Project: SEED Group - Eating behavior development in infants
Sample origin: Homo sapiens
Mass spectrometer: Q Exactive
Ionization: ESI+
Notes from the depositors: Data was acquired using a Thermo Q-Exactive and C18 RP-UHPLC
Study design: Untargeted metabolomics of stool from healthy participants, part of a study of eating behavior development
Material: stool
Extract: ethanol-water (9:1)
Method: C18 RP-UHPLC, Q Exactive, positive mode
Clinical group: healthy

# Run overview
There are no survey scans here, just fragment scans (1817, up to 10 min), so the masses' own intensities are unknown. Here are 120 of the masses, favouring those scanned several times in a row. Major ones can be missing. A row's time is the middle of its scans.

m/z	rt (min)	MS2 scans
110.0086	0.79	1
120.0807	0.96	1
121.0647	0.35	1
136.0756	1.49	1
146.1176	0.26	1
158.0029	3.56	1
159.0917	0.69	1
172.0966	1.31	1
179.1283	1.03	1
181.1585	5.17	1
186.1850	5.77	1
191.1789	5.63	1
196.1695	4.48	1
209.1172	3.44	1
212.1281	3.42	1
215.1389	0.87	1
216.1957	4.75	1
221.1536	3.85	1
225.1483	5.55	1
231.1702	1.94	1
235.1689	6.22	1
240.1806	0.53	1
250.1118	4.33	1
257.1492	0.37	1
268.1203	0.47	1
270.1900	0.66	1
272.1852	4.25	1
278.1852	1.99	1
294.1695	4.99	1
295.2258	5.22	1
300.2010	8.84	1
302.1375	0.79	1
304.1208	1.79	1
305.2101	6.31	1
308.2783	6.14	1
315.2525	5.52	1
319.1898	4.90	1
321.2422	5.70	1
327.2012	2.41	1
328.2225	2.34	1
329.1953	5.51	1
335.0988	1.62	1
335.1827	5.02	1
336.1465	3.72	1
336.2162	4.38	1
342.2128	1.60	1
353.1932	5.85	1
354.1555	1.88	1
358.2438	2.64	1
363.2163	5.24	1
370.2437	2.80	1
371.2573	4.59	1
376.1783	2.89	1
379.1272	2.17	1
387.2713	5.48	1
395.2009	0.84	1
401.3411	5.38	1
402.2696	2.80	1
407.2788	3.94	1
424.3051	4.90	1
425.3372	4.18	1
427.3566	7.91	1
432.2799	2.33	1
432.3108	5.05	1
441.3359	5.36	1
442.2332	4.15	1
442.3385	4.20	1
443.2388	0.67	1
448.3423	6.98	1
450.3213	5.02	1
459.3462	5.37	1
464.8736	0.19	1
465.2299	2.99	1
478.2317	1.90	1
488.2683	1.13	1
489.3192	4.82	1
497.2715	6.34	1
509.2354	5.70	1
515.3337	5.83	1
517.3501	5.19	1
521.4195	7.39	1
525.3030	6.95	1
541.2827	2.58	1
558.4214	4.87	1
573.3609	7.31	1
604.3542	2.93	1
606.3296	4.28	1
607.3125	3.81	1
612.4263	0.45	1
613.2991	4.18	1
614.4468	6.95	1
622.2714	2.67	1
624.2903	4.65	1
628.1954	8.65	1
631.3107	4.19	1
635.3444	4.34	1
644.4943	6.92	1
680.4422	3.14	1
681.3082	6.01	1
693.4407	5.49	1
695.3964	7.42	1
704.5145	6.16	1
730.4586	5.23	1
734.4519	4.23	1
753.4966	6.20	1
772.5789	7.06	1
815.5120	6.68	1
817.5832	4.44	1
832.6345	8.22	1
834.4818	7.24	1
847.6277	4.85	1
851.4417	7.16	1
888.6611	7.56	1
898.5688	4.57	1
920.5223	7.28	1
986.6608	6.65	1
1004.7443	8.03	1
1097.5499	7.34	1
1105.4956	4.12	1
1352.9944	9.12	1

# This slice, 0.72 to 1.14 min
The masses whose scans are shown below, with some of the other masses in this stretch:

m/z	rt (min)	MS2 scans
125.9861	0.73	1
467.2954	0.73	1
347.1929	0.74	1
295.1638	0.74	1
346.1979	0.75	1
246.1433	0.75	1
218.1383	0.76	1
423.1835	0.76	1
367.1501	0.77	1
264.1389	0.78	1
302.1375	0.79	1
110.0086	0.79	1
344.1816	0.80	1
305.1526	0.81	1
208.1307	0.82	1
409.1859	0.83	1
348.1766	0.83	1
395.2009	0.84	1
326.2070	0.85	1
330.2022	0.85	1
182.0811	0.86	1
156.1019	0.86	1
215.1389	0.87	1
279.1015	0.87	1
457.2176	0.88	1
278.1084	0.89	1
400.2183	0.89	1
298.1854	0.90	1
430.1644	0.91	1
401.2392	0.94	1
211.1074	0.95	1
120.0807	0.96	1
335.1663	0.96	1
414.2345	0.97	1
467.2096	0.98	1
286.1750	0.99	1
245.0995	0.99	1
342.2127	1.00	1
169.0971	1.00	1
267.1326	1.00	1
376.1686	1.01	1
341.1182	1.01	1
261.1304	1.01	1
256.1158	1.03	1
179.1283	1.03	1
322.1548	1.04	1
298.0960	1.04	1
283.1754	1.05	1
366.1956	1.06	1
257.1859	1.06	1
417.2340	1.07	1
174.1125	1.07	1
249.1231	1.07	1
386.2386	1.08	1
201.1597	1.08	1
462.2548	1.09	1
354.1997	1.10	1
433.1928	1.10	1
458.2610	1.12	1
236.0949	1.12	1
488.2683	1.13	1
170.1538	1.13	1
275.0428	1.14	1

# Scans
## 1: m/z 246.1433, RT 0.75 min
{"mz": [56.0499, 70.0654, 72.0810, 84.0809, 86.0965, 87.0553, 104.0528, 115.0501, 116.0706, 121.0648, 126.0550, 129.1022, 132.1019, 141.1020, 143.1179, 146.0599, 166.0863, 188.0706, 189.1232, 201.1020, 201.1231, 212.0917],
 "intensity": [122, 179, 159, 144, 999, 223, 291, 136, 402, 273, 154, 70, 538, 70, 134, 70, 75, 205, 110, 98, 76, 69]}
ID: Likely formula C10H19N3O4 ([M+H]+, ion C10H20N3O4+). Estimated probability 0.97.
Possible structures for C10H19N3O4 [M+H]+ (probability):
Gly-Gly-Ile, CCC(C)C(NC(=O)CNC(=O)CN)C(=O)O, p=11%
Gly-Gly-Leu, CC(C)CC(NC(=O)CNC(=O)CN)C(=O)O, p=7%
not listed, p=82%
Peak formulas, by exact mass:
56.0499 = C3H6N+ (C7H14N2O4 lost)
70.0654 = C4H8N+ (C6H12N2O4 lost)
72.0810 = C4H10N+ (C6H10N2O4 lost)
84.0809 = C5H10N+ (C5H10N2O4 lost)
86.0965 = C5H12N+ (C5H8N2O4 lost)
87.0553 = C3H7N2O+ (C7H13NO3 lost)
115.0501 = C4H7N2O2+ (C6H13NO2 lost)
116.0706 = C5H10NO2+ (C5H10N2O2 lost)
121.0648 = C8H9O+
126.0550 = C6H8NO2+ (C4H12N2O2 lost)
129.1022 = C6H13N2O+ (C4H7NO3 lost)
132.1019 = C6H14NO2+ (C4H6N2O2 lost)
141.1020 = C7H13N2O+ (C3H7NO3 lost)
143.1179 = C7H15N2O+ (C3H5NO3 lost)
146.0599 = C9H8NO+
166.0863 = C9H12NO2+
189.1232 = C8H17N2O3+ (C2H3NO lost)
201.1231 = C9H17N2O3+ (CH3NO lost)

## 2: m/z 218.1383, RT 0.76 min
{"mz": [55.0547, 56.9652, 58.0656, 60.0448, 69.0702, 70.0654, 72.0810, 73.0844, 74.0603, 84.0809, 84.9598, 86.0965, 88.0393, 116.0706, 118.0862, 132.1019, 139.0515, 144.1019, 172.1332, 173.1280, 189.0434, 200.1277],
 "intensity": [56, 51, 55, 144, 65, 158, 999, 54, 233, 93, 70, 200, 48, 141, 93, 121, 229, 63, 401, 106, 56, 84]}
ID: Ion formula C10H20NO4+; adduct and structure open. Estimated probability 1.00. Class: Carboxylic acids and derivatives.
Peak formulas, by exact mass:
55.0547 = C4H7+ (C6H13NO4 lost)
58.0656 = C3H8N+ (C7H12O4 lost)
60.0448 = C2H6NO+ (C8H14O3 lost)
69.0702 = C5H9+ (C5H11NO4 lost)
70.0654 = C4H8N+ (C6H12O4 lost)
72.0810 = C4H10N+ (C6H10O4 lost)
74.0603 = C3H8NO+ (C7H12O3 lost)
84.0809 = C5H10N+ (C5H10O4 lost)
86.0965 = C5H12N+ (C5H8O4 lost)
88.0393 = C3H6NO2+ (C7H14O2 lost)
116.0706 = C5H10NO2+ (C5H10O2 lost)
118.0862 = C5H12NO2+ (C5H8O2 lost)
132.1019 = C6H14NO2+ (C4H6O2 lost)
144.1019 = C7H14NO2+ (C3H6O2 lost)
172.1332 = C9H18NO2+ (CH2O2 lost)
200.1277 = C10H18NO3+ (H2O lost)

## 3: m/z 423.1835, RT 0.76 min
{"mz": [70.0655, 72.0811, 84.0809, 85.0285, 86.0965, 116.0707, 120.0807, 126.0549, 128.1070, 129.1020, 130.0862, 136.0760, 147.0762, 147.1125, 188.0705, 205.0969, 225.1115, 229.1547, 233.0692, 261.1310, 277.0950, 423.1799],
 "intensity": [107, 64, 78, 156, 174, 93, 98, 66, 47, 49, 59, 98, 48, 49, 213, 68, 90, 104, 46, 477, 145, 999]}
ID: Mass differences fit C6H10O5 to 261.1310. Small ions: 147.1125 C6H15N2O2+, 147.0762 C5H11N2O3+, 136.0760 C8H10NO+, 130.0862 C6H12NO2+, 128.1070 C7H14NO+, 126.0549 C6H8NO2+, 120.0807 C8H10N+, 116.0707 C5H10NO2+, 86.0965 C5H12N+, 85.0285 C4H5O2+, 84.0809 C5H10N+, 72.0811 C4H10N+, 70.0655 C4H8N+.

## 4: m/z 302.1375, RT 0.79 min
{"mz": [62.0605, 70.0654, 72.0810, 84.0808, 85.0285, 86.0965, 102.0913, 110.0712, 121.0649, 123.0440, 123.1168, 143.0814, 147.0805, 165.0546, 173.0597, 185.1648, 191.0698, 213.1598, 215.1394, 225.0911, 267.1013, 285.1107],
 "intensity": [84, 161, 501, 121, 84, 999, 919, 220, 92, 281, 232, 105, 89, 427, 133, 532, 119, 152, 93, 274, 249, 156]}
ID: Mass differences fit NH3 to 285.1107, H2O + NH3 to 267.1013. Small ions: 143.0814 C6H11N2O2+, 123.1168 C9H15+, 123.0440 C7H7O2+, 121.0649 C8H9O+, 110.0712 C5H8N3+, 102.0913 C5H12NO+, 86.0965 C5H12N+, 85.0285 C4H5O2+, 84.0808 C5H10N+, 72.0810 C4H10N+, 70.0654 C4H8N+, 62.0605 C2H8NO+. Ranked ion formulas (unconfirmed): C11H21N5O3P+, score 0.11.

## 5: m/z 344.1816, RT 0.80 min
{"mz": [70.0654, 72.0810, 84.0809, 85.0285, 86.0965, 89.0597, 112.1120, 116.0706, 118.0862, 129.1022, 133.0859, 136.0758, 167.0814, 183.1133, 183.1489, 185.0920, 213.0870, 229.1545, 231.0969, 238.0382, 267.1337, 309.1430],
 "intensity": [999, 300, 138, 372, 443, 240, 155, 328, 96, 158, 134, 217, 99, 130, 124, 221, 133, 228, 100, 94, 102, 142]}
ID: Likely formula C15H25N3O6 ([M+H]+, ion C15H26N3O6+). Estimated probability 0.78.
Possible structures for C15H25N3O6 [M+H]+ (probability):
Asp-Pro-Ile, CCC(C)C(NC(=O)C1CCCN1C(=O)C(N)CC(=O)O)C(=O)O, p=17%
Pro-Asp-Ile, CCC(C)C(NC(=O)C(CC(=O)O)NC(=O)C1CCCN1)C(=O)O, p=13%
Asp-Leu-Pro, CC(C)CC(NC(=O)C(N)CC(=O)O)C(=O)N1CCCC1C(=O)O, p=6%
Leu-Asp-Pro, CC(C)CC(N)C(=O)NC(CC(=O)O)C(=O)N1CCCC1C(=O)O, p=6%
not listed, p=58%
Peak formulas, by exact mass:
70.0654 = C4H8N+
72.0810 = C4H10N+
84.0809 = C5H10N+
85.0285 = C4H5O2+
86.0965 = C5H12N+
89.0597 = C4H9O2+
112.1120 = C7H14N+
116.0706 = C5H10NO2+
118.0862 = C5H12NO2+
129.1022 = C6H13N2O+
133.0859 = C6H13O3+
136.0758 = C8H10NO+
167.0814 = C8H11N2O2+ (C7H15NO4 lost)
183.1133 = C9H15N2O2+ (C6H11NO4 lost)
183.1489 = C10H19N2O+ (C5H7NO5 lost)
185.0920 = C8H13N2O3+ (C7H13NO3 lost)
213.0870 = C9H13N2O4+ (C6H13NO2 lost)
229.1545 = C11H21N2O3+ (C4H5NO3 lost)
231.0969 = C9H15N2O5+ (C6H11NO lost)
267.1337 = C13H19N2O4+ (C2H7NO2 lost)
309.1430 = C15H21N2O5+ (H2O + NH3 lost)

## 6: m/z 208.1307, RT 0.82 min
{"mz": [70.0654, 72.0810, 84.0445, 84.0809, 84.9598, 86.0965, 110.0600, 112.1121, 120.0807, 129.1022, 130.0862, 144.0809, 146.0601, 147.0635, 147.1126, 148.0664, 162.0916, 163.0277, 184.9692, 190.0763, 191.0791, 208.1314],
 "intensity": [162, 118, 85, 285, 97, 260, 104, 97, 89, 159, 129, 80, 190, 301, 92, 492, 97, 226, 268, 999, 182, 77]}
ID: Small ions: 147.1126 C6H15N2O2+, 130.0862 C6H12NO2+, 129.1022 C6H13N2O+, 112.1121 C7H14N+, 86.0965 C5H12N+, 84.0809 C5H10N+, 84.0445 C4H6NO+, 72.0810 C4H10N+, 70.0654 C4H8N+.

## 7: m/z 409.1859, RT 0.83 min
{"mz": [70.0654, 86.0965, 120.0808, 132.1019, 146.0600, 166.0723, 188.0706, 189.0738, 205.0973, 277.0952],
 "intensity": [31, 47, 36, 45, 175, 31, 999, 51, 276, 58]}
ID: Ion formula C22H25N4O4+; adduct and structure open. Estimated probability 0.99. Class: Indoles and derivatives.
Peak formulas, by exact mass:
86.0965 = C5H12N+
132.1019 = C6H14NO2+
146.0600 = C9H8NO+
188.0706 = C11H10NO2+
205.0973 = C11H13N2O2+

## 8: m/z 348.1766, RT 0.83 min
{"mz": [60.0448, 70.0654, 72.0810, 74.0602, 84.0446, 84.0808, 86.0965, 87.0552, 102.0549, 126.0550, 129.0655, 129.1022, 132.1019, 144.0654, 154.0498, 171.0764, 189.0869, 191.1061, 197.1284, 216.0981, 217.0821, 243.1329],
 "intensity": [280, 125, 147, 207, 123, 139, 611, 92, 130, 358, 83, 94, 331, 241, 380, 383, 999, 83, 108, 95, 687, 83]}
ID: Likely formula C14H25N3O7 ([M+H]+, ion C14H26N3O7+). Estimated probability 0.97.
Peak formulas, by exact mass:
60.0448 = C2H6NO+
70.0654 = C4H8N+
72.0810 = C4H10N+
74.0602 = C3H8NO+
84.0446 = C4H6NO+
84.0808 = C5H10N+
86.0965 = C5H12N+
87.0552 = C3H7N2O+
102.0549 = C4H8NO2+
126.0550 = C6H8NO2+
129.0655 = C5H9N2O2+
129.1022 = C6H13N2O+
132.1019 = C6H14NO2+
144.0654 = C6H10NO3+
154.0498 = C7H8NO3+ (C7H18N2O4 lost)
171.0764 = C7H11N2O3+ (C7H15NO4 lost)
189.0869 = C7H13N2O4+ (C7H13NO3 lost)
191.1061 = C12H15O2+
197.1284 = C10H17N2O2+ (C4H9NO5 lost)
216.0981 = C8H14N3O4+ (C6H12O3 lost)
217.0821 = C8H13N2O5+ (C6H13NO2 lost)
243.1329 = C11H19N2O4+ (C3H7NO3 lost)

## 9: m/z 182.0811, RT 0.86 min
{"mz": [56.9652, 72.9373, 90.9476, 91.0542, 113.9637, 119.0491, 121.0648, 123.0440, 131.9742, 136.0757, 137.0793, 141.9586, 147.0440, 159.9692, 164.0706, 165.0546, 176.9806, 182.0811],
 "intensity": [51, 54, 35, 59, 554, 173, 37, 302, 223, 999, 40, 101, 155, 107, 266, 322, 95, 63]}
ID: Ion formula C9H12NO3+; adduct and structure open. Estimated probability 1.00.
Peak formulas, by exact mass:
91.0542 = C7H7+ (C2H5NO3 lost)
119.0491 = C8H7O+ (CH5NO2 lost)
123.0440 = C7H7O2+ (C2H5NO lost)
136.0757 = C8H10NO+ (CH2O2 lost)
147.0440 = C9H7O2+ (H2O + NH3 lost)
164.0706 = C9H10NO2+ (H2O lost)
165.0546 = C9H9O3+ (NH3 lost)
182.0811 = C9H12NO3+ precursor

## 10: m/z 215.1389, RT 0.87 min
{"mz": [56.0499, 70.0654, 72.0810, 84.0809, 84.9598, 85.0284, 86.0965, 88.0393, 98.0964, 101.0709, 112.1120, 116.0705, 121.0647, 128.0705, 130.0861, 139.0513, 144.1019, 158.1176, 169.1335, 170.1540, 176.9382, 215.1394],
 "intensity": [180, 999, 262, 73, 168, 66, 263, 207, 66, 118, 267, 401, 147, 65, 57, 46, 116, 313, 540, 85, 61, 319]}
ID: Likely formula C10H18N2O3 ([M+H]+, ion C10H19N2O3+). Estimated probability 0.95. Class: Carboxylic acids and derivatives.
Peak formulas, by exact mass:
56.0499 = C3H6N+ (C7H13NO3 lost)
70.0654 = C4H8N+ (C6H11NO3 lost)
72.0810 = C4H10N+ (C6H9NO3 lost)
84.0809 = C5H10N+ (C5H9NO3 lost)
85.0284 = C4H5O2+ (C6H14N2O lost)
86.0965 = C5H12N+ (C5H7NO3 lost)
88.0393 = C3H6NO2+ (C7H13NO lost)
98.0964 = C6H12N+ (C4H7NO3 lost)
101.0709 = C4H9N2O+ (C6H10O2 lost)
112.1120 = C7H14N+ (C3H5NO3 lost)
116.0705 = C5H10NO2+ (C5H9NO lost)
121.0647 = C8H9O+
128.0705 = C6H10NO2+ (C4H9NO lost)
130.0861 = C6H12NO2+ (C4H7NO lost)
144.1019 = C7H14NO2+ (C3H5NO lost)
158.1176 = C8H16NO2+ (C2H3NO lost)
169.1335 = C9H17N2O+ (CH2O2 lost)
215.1394 = C10H19N2O3+ precursor

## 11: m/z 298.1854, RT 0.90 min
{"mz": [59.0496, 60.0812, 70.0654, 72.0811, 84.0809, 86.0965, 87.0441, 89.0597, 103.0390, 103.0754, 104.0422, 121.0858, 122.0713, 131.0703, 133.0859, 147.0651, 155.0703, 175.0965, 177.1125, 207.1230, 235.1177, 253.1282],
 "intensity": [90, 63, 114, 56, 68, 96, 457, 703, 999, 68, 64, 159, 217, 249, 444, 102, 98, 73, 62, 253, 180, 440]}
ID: Likely formula C12H24O7 ([M+NH4]+, ion C12H28NO7+). Estimated probability 0.93.
Possible structures for C12H24O7 [M+NH4]+ (probability):
CCOC(=O)COCCOCCOCCOCCO, p=48%
not listed, p=52%
Peak formulas, by exact mass:
59.0496 = C3H7O+
87.0441 = C4H7O2+
89.0597 = C4H9O2+
103.0390 = C4H7O3+
103.0754 = C5H11O2+ (C7H17NO5 lost)
131.0703 = C6H11O3+
133.0859 = C6H13O3+ (C6H15NO4 lost)
147.0651 = C6H11O4+
155.0703 = C8H11O3+
177.1125 = C8H17O4+ (C4H11NO3 lost)
207.1230 = C9H19O5+ (C3H9NO2 lost)
235.1177 = C10H19O6+
253.1282 = C10H21O7+ (C2H7N lost)

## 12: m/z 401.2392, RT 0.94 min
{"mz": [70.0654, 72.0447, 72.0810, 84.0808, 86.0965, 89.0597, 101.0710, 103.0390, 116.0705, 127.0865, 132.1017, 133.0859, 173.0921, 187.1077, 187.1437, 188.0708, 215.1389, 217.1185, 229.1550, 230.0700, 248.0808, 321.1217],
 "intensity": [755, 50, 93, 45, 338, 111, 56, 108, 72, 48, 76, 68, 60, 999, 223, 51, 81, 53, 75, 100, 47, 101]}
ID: Likely formula C18H32N4O6 ([M+H]+, ion C18H33N4O6+). Estimated probability 0.93. Class: Polypeptides.
Possible structures for C18H32N4O6 [M+H]+ (probability):
CCC(C)C(NC(=O)C(N)C(C)O)C(=O)N1CCCC1C(=O)NC(C)C(=O)O (in silico), p=8%
CC(C)CC(NC(=O)C(N)C(C)O)C(=O)N1CCCC1C(=O)NC(C)C(=O)O (in silico), p=6%
not listed, p=86%
Peak formulas, by exact mass:
70.0654 = C4H8N+
72.0447 = C3H6NO+
72.0810 = C4H10N+
84.0808 = C5H10N+
86.0965 = C5H12N+
89.0597 = C4H9O2+
101.0710 = C4H9N2O+
103.0390 = C4H7O3+
116.0705 = C5H10NO2+
127.0865 = C6H11N2O+
132.1017 = C6H14NO2+
133.0859 = C6H13O3+
173.0921 = C7H13N2O3+
187.1077 = C8H15N2O3+
187.1437 = C9H19N2O2+
188.0708 = C11H10NO2+
215.1389 = C10H19N2O3+ (C8H14N2O3 lost)
217.1185 = C9H17N2O4+ (C9H16N2O2 lost)
229.1550 = C11H21N2O3+ (C7H12N2O3 lost)

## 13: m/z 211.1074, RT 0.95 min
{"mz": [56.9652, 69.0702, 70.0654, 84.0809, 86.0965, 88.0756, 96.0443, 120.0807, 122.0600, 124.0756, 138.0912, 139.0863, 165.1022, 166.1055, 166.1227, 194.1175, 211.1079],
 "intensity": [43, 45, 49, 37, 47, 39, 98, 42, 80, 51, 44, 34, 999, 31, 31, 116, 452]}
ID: Likely formula C10H14N2O3 ([M+H]+, ion C10H15N2O3+). Estimated probability 0.82.
Possible structures for C10H14N2O3 [M+H]+ (probability):
Pelopurin A, O=C1C2CCCN2C(=O)C2(O)CCCN12, p=7%
3-methyl-2-(1H-pyrrole-2-carbonylamino)butanoic acid, CC(C)C(NC(=O)c1ccc[nH]1)C(=O)O, p=4%
not listed, p=89%
Peak formulas, by exact mass:
69.0702 = C5H9+ (C5H6N2O3 lost)
70.0654 = C4H8N+ (C6H7NO3 lost)
86.0965 = C5H12N+ (C5H3NO3 lost)
96.0443 = C5H6NO+ (C5H9NO2 lost)
120.0807 = C8H10N+ (C2H5NO3 lost)
122.0600 = C7H8NO+ (C3H7NO2 lost)
124.0756 = C7H10NO+ (C3H5NO2 lost)
138.0912 = C8H12NO+ (C2H3NO2 lost)
165.1022 = C9H13N2O+ (CH2O2 lost)
211.1079 = C10H15N2O3+ precursor

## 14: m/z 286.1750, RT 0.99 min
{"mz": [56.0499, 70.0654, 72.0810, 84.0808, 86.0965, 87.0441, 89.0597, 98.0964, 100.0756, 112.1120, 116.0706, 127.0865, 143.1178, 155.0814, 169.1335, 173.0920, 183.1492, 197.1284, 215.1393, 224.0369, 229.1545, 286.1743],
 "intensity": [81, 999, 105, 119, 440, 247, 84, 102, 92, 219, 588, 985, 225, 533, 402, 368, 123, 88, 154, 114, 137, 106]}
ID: Likely formula C13H23N3O4 ([M+H]+, ion C13H24N3O4+). Estimated probability 0.92.
Possible structures for C13H23N3O4 [M+H]+ (probability):
Gly-Pro-Ile, CCC(C)C(NC(=O)C1CCCN1C(=O)CN)C(=O)O, p=10%
Gly-Pro-Leu, CC(C)CC(NC(=O)C1CCCN1C(=O)CN)C(=O)O, p=10%
not listed, p=80%
Peak formulas, by exact mass:
56.0499 = C3H6N+
70.0654 = C4H8N+
72.0810 = C4H10N+
84.0808 = C5H10N+
86.0965 = C5H12N+
87.0441 = C4H7O2+ (C9H17N3O2 lost)
89.0597 = C4H9O2+ (C9H15N3O2 lost)
98.0964 = C6H12N+ (C7H12N2O4 lost)
100.0756 = C5H10NO+ (C8H14N2O3 lost)
112.1120 = C7H14N+ (C6H10N2O4 lost)
116.0706 = C5H10NO2+ (C8H14N2O2 lost)
127.0865 = C6H11N2O+ (C7H13NO3 lost)
143.1178 = C7H15N2O+ (C6H9NO3 lost)
155.0814 = C7H11N2O2+ (C6H13NO2 lost)
169.1335 = C9H17N2O+ (C4H7NO3 lost)
173.0920 = C7H13N2O3+ (C6H11NO lost)
183.1492 = C10H19N2O+ (C3H5NO3 lost)
197.1284 = C10H17N2O2+ (C3H7NO2 lost)
215.1393 = C10H19N2O3+ (C3H5NO lost)
229.1545 = C11H21N2O3+ (C2H3NO lost)
286.1743 = C13H24N3O4+ precursor

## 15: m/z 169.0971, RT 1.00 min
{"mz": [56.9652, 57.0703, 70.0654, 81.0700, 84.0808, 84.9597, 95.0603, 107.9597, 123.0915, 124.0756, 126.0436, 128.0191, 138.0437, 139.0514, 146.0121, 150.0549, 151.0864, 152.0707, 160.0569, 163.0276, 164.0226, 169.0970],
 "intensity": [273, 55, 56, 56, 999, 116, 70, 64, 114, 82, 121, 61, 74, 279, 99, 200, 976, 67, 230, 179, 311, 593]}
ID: Likely formula C8H12N2O2 ([M+H]+, ion C8H13N2O2+). Estimated probability 0.82.
Peak formulas, by exact mass:
57.0703 = C4H9+ (C4H4N2O2 lost)
70.0654 = C4H8N+ (C4H5NO2 lost)
81.0700 = C6H9+ (C2H4N2O2 lost)
84.0808 = C5H10N+ (C3H3NO2 lost)
95.0603 = C5H7N2+ (C3H6O2 lost)
123.0915 = C7H11N2+ (CH2O2 lost)
124.0756 = C7H10NO+ (CH3NO lost)
151.0864 = C8H11N2O+ (H2O lost)
152.0707 = C8H10NO2+ (NH3 lost)
169.0970 = C8H13N2O2+ precursor

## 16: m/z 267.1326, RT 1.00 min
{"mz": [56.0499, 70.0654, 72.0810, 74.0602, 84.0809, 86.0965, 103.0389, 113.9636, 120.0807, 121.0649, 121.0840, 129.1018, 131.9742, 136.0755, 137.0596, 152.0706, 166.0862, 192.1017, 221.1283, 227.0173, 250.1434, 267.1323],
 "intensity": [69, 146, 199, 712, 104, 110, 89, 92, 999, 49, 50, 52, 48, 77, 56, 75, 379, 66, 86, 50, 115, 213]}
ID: Formula C13H18N2O4, ion [M+H]+. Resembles H-Thr-Phe-OH (CC(O)C(N)C(=O)NC(Cc1ccccc1)C(=O)O) but not peak for peak; possibly an isomer.
Peak formulas, by exact mass:
56.0499 = C3H6N+
70.0654 = C4H8N+ (C9H11NO4 lost)
72.0810 = C4H10N+ (C9H9NO4 lost)
74.0602 = C3H8NO+ (C10H11NO3 lost)
84.0809 = C5H10N+ (C8H9NO4 lost)
86.0965 = C5H12N+ (C8H7NO4 lost)
120.0807 = C8H10N+ (C5H9NO4 lost)
129.1018 = C6H13N2O+ (C7H6O3 lost)
136.0755 = C8H10NO+ (C5H9NO3 lost)
137.0596 = C8H9O2+ (C5H10N2O2 lost)
166.0862 = C9H12NO2+ (C4H7NO2 lost)
221.1283 = C12H17N2O2+ (CH2O2 lost)
267.1323 = C13H19N2O4+ precursor

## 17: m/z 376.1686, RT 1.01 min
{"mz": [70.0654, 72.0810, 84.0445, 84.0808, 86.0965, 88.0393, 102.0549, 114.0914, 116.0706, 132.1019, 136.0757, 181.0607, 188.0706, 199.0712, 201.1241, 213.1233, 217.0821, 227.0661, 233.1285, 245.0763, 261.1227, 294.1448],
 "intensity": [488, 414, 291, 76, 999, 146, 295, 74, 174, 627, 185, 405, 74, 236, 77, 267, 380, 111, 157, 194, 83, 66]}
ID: Likely formula C15H25N3O8 ([M+H]+, ion C15H26N3O8+). Estimated probability 0.92.
Possible structures for C15H25N3O8 [M+H]+ (probability):
Asp-Glu-Leu, CC(C)CC(NC(=O)C(CCC(=O)O)NC(=O)C(N)CC(=O)O)C(=O)O, p=10%
Asp-Glu-Ile, CCC(C)C(NC(=O)C(CCC(=O)O)NC(=O)C(N)CC(=O)O)C(=O)O, p=7%
Glu-Asp-Ile, CCC(C)C(NC(=O)C(CC(=O)O)NC(=O)C(N)CCC(=O)O)C(=O)O, p=4%
not listed, p=79%
Peak formulas, by exact mass:
70.0654 = C4H8N+
72.0810 = C4H10N+
84.0445 = C4H6NO+
84.0808 = C5H10N+
86.0965 = C5H12N+
88.0393 = C3H6NO2+
102.0549 = C4H8NO2+
114.0914 = C6H12NO+
116.0706 = C5H10NO2+
132.1019 = C6H14NO2+
136.0757 = C8H10NO+
181.0607 = C8H9N2O3+ (C7H17NO5 lost)
188.0706 = C11H10NO2+
199.0712 = C8H11N2O4+ (C7H15NO4 lost)
201.1241 = C9H17N2O3+ (C6H9NO5 lost)
213.1233 = C10H17N2O3+ (C5H9NO5 lost)
217.0821 = C8H13N2O5+ (C7H13NO3 lost)
227.0661 = C9H11N2O5+ (C6H15NO3 lost)
233.1285 = C13H17N2O2+
245.0763 = C9H13N2O6+ (C6H13NO2 lost)
261.1227 = C14H17N2O3+
294.1448 = C14H20N3O4+

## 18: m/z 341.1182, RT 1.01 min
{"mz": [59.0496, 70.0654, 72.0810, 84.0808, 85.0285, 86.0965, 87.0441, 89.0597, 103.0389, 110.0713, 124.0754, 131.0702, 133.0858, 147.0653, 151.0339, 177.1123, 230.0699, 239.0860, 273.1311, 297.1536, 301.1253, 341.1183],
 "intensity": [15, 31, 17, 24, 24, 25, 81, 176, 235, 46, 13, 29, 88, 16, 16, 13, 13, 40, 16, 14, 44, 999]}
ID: Small ions: 133.0858 C6H13O3+, 131.0702 C6H11O3+, 110.0713 C5H8N3+, 103.0389 C4H7O3+, 89.0597 C4H9O2+, 87.0441 C4H7O2+, 86.0965 C5H12N+, 85.0285 C4H5O2+, 84.0808 C5H10N+, 72.0810 C4H10N+, 70.0654 C4H8N+, 59.0496 C3H7O+. Ranked ion formulas (unconfirmed): C11H21N2O10+, score 0.33.

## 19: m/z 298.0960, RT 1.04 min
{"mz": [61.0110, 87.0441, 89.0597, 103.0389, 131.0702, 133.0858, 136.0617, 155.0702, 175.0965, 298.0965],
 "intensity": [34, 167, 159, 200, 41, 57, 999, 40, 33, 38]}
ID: C11H15N5O3S, [M+H]+: 5'-methylthioadenosine or an isomer (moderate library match). CSCC1OC(n2cnc3c(N)ncnc32)C(O)C1O.
Peak formulas, by exact mass:
61.0110 = C2H5S+
136.0617 = C5H6N5+ (C6H10O3S lost)
298.0965 = C11H16N5O3S+ precursor

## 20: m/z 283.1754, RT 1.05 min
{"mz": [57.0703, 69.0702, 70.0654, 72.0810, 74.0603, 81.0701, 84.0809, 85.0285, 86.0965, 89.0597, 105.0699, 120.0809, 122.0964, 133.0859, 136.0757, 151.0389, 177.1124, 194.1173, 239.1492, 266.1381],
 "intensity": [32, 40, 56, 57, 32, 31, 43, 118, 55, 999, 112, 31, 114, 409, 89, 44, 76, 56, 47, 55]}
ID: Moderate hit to Hexaethylene glycol, OCCOCCOCCOCCOCCOCCO; C12H26O7 as [M+H]+. The formula is firmer than the structure.
Peak formulas, by exact mass:
89.0597 = C4H9O2+ (C8H18O5 lost)
133.0859 = C6H13O3+ (C6H14O4 lost)
177.1124 = C8H17O4+ (C4H10O3 lost)
239.1492 = C10H23O6+ (C2H4O lost)

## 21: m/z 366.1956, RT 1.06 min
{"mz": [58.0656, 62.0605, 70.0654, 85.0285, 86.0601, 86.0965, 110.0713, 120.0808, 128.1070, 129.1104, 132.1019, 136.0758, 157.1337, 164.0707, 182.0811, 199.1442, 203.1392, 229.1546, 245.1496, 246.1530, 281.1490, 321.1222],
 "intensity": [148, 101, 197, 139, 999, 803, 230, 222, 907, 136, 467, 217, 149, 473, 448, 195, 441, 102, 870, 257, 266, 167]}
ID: Small ions: 157.1337 C8H17N2O+, 136.0758 C8H10NO+, 132.1019 C6H14NO2+, 128.1070 C7H14NO+, 120.0808 C8H10N+, 110.0713 C5H8N3+, 86.0965 C5H12N+, 86.0601 C4H8NO+, 85.0285 C4H5O2+, 70.0654 C4H8N+, 62.0605 C2H8NO+, 58.0656 C3H8N+.

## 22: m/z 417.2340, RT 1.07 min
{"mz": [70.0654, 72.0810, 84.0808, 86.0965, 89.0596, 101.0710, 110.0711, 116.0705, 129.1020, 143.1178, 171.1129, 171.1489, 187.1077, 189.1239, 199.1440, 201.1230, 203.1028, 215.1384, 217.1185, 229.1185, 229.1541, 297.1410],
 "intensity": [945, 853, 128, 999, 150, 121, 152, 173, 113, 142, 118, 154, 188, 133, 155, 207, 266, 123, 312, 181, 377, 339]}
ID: Likely formula C18H32N4O7 ([M+H]+, ion C18H33N4O7+). Estimated probability 0.94.
Peak formulas, by exact mass:
70.0654 = C4H8N+
72.0810 = C4H10N+
84.0808 = C5H10N+
86.0965 = C5H12N+
89.0596 = C4H9O2+
101.0710 = C4H9N2O+
110.0711 = C5H8N3+
116.0705 = C5H10NO2+
129.1020 = C6H13N2O+
143.1178 = C7H15N2O+
171.1129 = C8H15N2O2+
171.1489 = C9H19N2O+
187.1077 = C8H15N2O3+
189.1239 = C8H17N2O3+
199.1440 = C10H19N2O2+
201.1230 = C9H17N2O3+
203.1028 = C8H15N2O4+
215.1384 = C10H19N2O3+
217.1185 = C9H17N2O4+
229.1185 = C10H17N2O4+ (C8H16N2O3 lost)
229.1541 = C11H21N2O3+ (C7H12N2O4 lost)
297.1410 = C9H21N4O7+ (C9H12 lost)

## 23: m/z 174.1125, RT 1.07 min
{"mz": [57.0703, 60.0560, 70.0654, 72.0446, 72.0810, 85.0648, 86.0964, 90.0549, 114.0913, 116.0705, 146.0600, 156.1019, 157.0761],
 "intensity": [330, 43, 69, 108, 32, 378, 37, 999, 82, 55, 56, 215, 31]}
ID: Likely formula C8H15NO3 ([M+H]+, ion C8H16NO3+). Estimated probability 0.99. Class: Carboxylic acids and derivatives.
Peak formulas, by exact mass:
57.0703 = C4H9+ (C4H7NO3 lost)
70.0654 = C4H8N+ (C4H8O3 lost)
72.0446 = C3H6NO+ (C5H10O2 lost)
85.0648 = C5H9O+ (C3H7NO2 lost)
90.0549 = C3H8NO2+ (C5H8O lost)
114.0913 = C6H12NO+ (C2H4O2 lost)
116.0705 = C5H10NO2+ (C3H6O lost)
156.1019 = C8H14NO2+ (H2O lost)

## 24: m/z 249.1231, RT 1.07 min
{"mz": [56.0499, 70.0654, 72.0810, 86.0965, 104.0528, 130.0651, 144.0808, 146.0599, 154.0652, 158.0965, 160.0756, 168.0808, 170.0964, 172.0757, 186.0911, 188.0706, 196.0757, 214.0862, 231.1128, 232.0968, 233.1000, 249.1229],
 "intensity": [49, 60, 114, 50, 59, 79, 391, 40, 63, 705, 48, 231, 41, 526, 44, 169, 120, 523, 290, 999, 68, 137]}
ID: Likely formula C13H16N2O3 ([M+H]+, ion C13H17N2O3+). Estimated probability 0.80.
Possible structures for C13H16N2O3 [M+H]+ (probability):
2-amino-3-[2-(2-hydroxyethyl)-1H-indol-3-yl]propanoic acid, NC(Cc1c(CCO)[nH]c2ccccc12)C(=O)O, p=19%
NC(CC12OCCC1Nc1ccccc12)C(=O)O, p=3%
NC(CC12CCOC1Nc1ccccc12)C(=O)O, p=3%
not listed, p=75%
Peak formulas, by exact mass:
56.0499 = C3H6N+ (C10H11NO3 lost)
70.0654 = C4H8N+ (C9H9NO3 lost)
72.0810 = C4H10N+ (C9H7NO3 lost)
86.0965 = C5H12N+ (C8H5NO3 lost)
130.0651 = C9H8N+ (C4H9NO3 lost)
144.0808 = C10H10N+ (C3H7NO3 lost)
146.0599 = C9H8NO+ (C4H9NO2 lost)
154.0652 = C11H8N+
158.0965 = C11H12N+ (C2H5NO3 lost)
160.0756 = C10H10NO+ (C3H7NO2 lost)
168.0808 = C12H10N+
170.0964 = C12H12N+ (CH5NO3 lost)
172.0757 = C11H10NO+ (C2H7NO2 lost)
186.0911 = C12H12NO+ (CH5NO2 lost)
188.0706 = C11H10NO2+ (C2H7NO lost)
196.0757 = C13H10NO+ (2 H2O + NH3 lost)
214.0862 = C13H12NO2+ (H2O + NH3 lost)
231.1128 = C13H15N2O2+ (H2O lost)
232.0968 = C13H14NO3+ (NH3 lost)
249.1229 = C13H17N2O3+ precursor

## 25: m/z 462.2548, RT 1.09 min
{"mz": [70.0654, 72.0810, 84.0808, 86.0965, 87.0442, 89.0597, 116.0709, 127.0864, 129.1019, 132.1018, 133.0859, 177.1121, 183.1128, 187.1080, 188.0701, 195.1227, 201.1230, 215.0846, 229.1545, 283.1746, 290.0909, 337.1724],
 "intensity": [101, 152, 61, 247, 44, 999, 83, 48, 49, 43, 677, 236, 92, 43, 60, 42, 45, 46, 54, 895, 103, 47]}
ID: Ion formula C18H40NO12+; adduct and structure open. Estimated probability 0.99.
Peak formulas, by exact mass:
87.0442 = C4H7O2+
89.0597 = C4H9O2+
133.0859 = C6H13O3+
177.1121 = C8H17O4+
188.0701 = C11H10NO2+
195.1227 = C8H19O5+
215.0846 = C17H11+
283.1746 = C12H27O7+ (C6H13NO5 lost)

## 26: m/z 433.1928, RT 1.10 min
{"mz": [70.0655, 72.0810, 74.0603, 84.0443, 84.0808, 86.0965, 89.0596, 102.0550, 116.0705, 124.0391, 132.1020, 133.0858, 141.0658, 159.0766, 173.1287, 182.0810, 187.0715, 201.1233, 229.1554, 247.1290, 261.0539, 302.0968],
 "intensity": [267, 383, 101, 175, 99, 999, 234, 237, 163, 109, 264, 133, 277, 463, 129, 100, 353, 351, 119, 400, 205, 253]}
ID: Ion formula probably C17H29N4O9+. This spectrum alone may not be enough to confirm it. Estimated probability 0.56.
Peak formulas, by exact mass:
70.0655 = C4H8N+
72.0810 = C4H10N+
74.0603 = C3H8NO+
84.0443 = C4H6NO+
84.0808 = C5H10N+
86.0965 = C5H12N+
89.0596 = C4H9O2+
102.0550 = C4H8NO2+
116.0705 = C5H10NO2+
124.0391 = C6H6NO2+
132.1020 = C6H14NO2+
133.0858 = C6H13O3+
141.0658 = C6H9N2O2+
159.0766 = C6H11N2O3+
173.1287 = C8H17N2O2+
182.0810 = C9H12NO3+
187.0715 = C7H11N2O4+
201.1233 = C9H17N2O3+
229.1554 = C11H21N2O3+
247.1290 = C10H19N2O5+ (C7H10N2O4 lost)
302.0968 = C11H16N3O7+ (C6H13NO2 lost)

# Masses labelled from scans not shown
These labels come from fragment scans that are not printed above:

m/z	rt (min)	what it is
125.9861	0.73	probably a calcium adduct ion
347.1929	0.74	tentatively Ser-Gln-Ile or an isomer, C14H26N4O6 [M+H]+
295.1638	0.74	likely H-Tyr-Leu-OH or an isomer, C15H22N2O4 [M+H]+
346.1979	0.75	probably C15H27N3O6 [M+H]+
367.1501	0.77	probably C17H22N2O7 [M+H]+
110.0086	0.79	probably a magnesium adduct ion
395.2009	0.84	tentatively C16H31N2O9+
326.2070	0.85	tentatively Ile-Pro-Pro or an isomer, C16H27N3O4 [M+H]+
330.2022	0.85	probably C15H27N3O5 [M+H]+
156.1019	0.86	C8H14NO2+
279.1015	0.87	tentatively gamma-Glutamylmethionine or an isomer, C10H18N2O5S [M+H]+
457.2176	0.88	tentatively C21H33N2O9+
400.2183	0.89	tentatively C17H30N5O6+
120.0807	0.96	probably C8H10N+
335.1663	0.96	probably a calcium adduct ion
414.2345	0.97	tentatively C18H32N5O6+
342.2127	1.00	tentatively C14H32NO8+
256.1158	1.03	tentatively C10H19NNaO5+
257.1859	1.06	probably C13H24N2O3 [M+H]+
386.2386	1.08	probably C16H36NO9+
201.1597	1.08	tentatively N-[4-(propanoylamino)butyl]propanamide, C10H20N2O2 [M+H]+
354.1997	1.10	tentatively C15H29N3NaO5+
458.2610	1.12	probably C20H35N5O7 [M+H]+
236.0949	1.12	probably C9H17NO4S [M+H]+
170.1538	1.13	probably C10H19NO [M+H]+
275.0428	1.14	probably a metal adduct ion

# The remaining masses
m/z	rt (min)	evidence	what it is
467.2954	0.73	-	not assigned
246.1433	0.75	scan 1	probably C10H19N3O4 [M+H]+
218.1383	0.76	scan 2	C10H20NO4+
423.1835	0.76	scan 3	not assigned
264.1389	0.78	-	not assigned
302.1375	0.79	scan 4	not assigned
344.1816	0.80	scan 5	probably C15H25N3O6 [M+H]+
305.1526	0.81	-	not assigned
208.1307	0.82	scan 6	not assigned
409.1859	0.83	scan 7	C22H25N4O4+
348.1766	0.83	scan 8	probably C14H25N3O7 [M+H]+
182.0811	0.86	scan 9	C9H12NO3+
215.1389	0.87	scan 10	probably C10H18N2O3 [M+H]+
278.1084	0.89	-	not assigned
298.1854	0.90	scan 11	probably C12H24O7 [M+NH4]+
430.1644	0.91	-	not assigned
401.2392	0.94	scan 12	probably C18H32N4O6 [M+H]+
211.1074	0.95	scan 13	probably C10H14N2O3 [M+H]+
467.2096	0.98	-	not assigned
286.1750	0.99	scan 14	probably C13H23N3O4 [M+H]+
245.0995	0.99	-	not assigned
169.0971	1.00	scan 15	probably C8H12N2O2 [M+H]+
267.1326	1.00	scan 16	tentatively H-Thr-Phe-OH or an isomer, C13H18N2O4 [M+H]+
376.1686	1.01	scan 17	probably C15H25N3O8 [M+H]+
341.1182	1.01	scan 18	not assigned
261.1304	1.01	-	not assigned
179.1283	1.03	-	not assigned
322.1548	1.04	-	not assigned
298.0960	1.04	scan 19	tentatively 5'-methylthioadenosine or an isomer, C11H15N5O3S [M+H]+
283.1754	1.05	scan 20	tentatively Hexaethylene glycol or an isomer, C12H26O7 [M+H]+, usually a lab contaminant
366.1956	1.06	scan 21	not assigned
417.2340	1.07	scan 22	probably C18H32N4O7 [M+H]+
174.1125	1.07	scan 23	probably C8H15NO3 [M+H]+
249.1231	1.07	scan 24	probably C13H16N2O3 [M+H]+
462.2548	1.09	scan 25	C18H40NO12+
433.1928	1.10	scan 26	tentatively C17H29N4O9+
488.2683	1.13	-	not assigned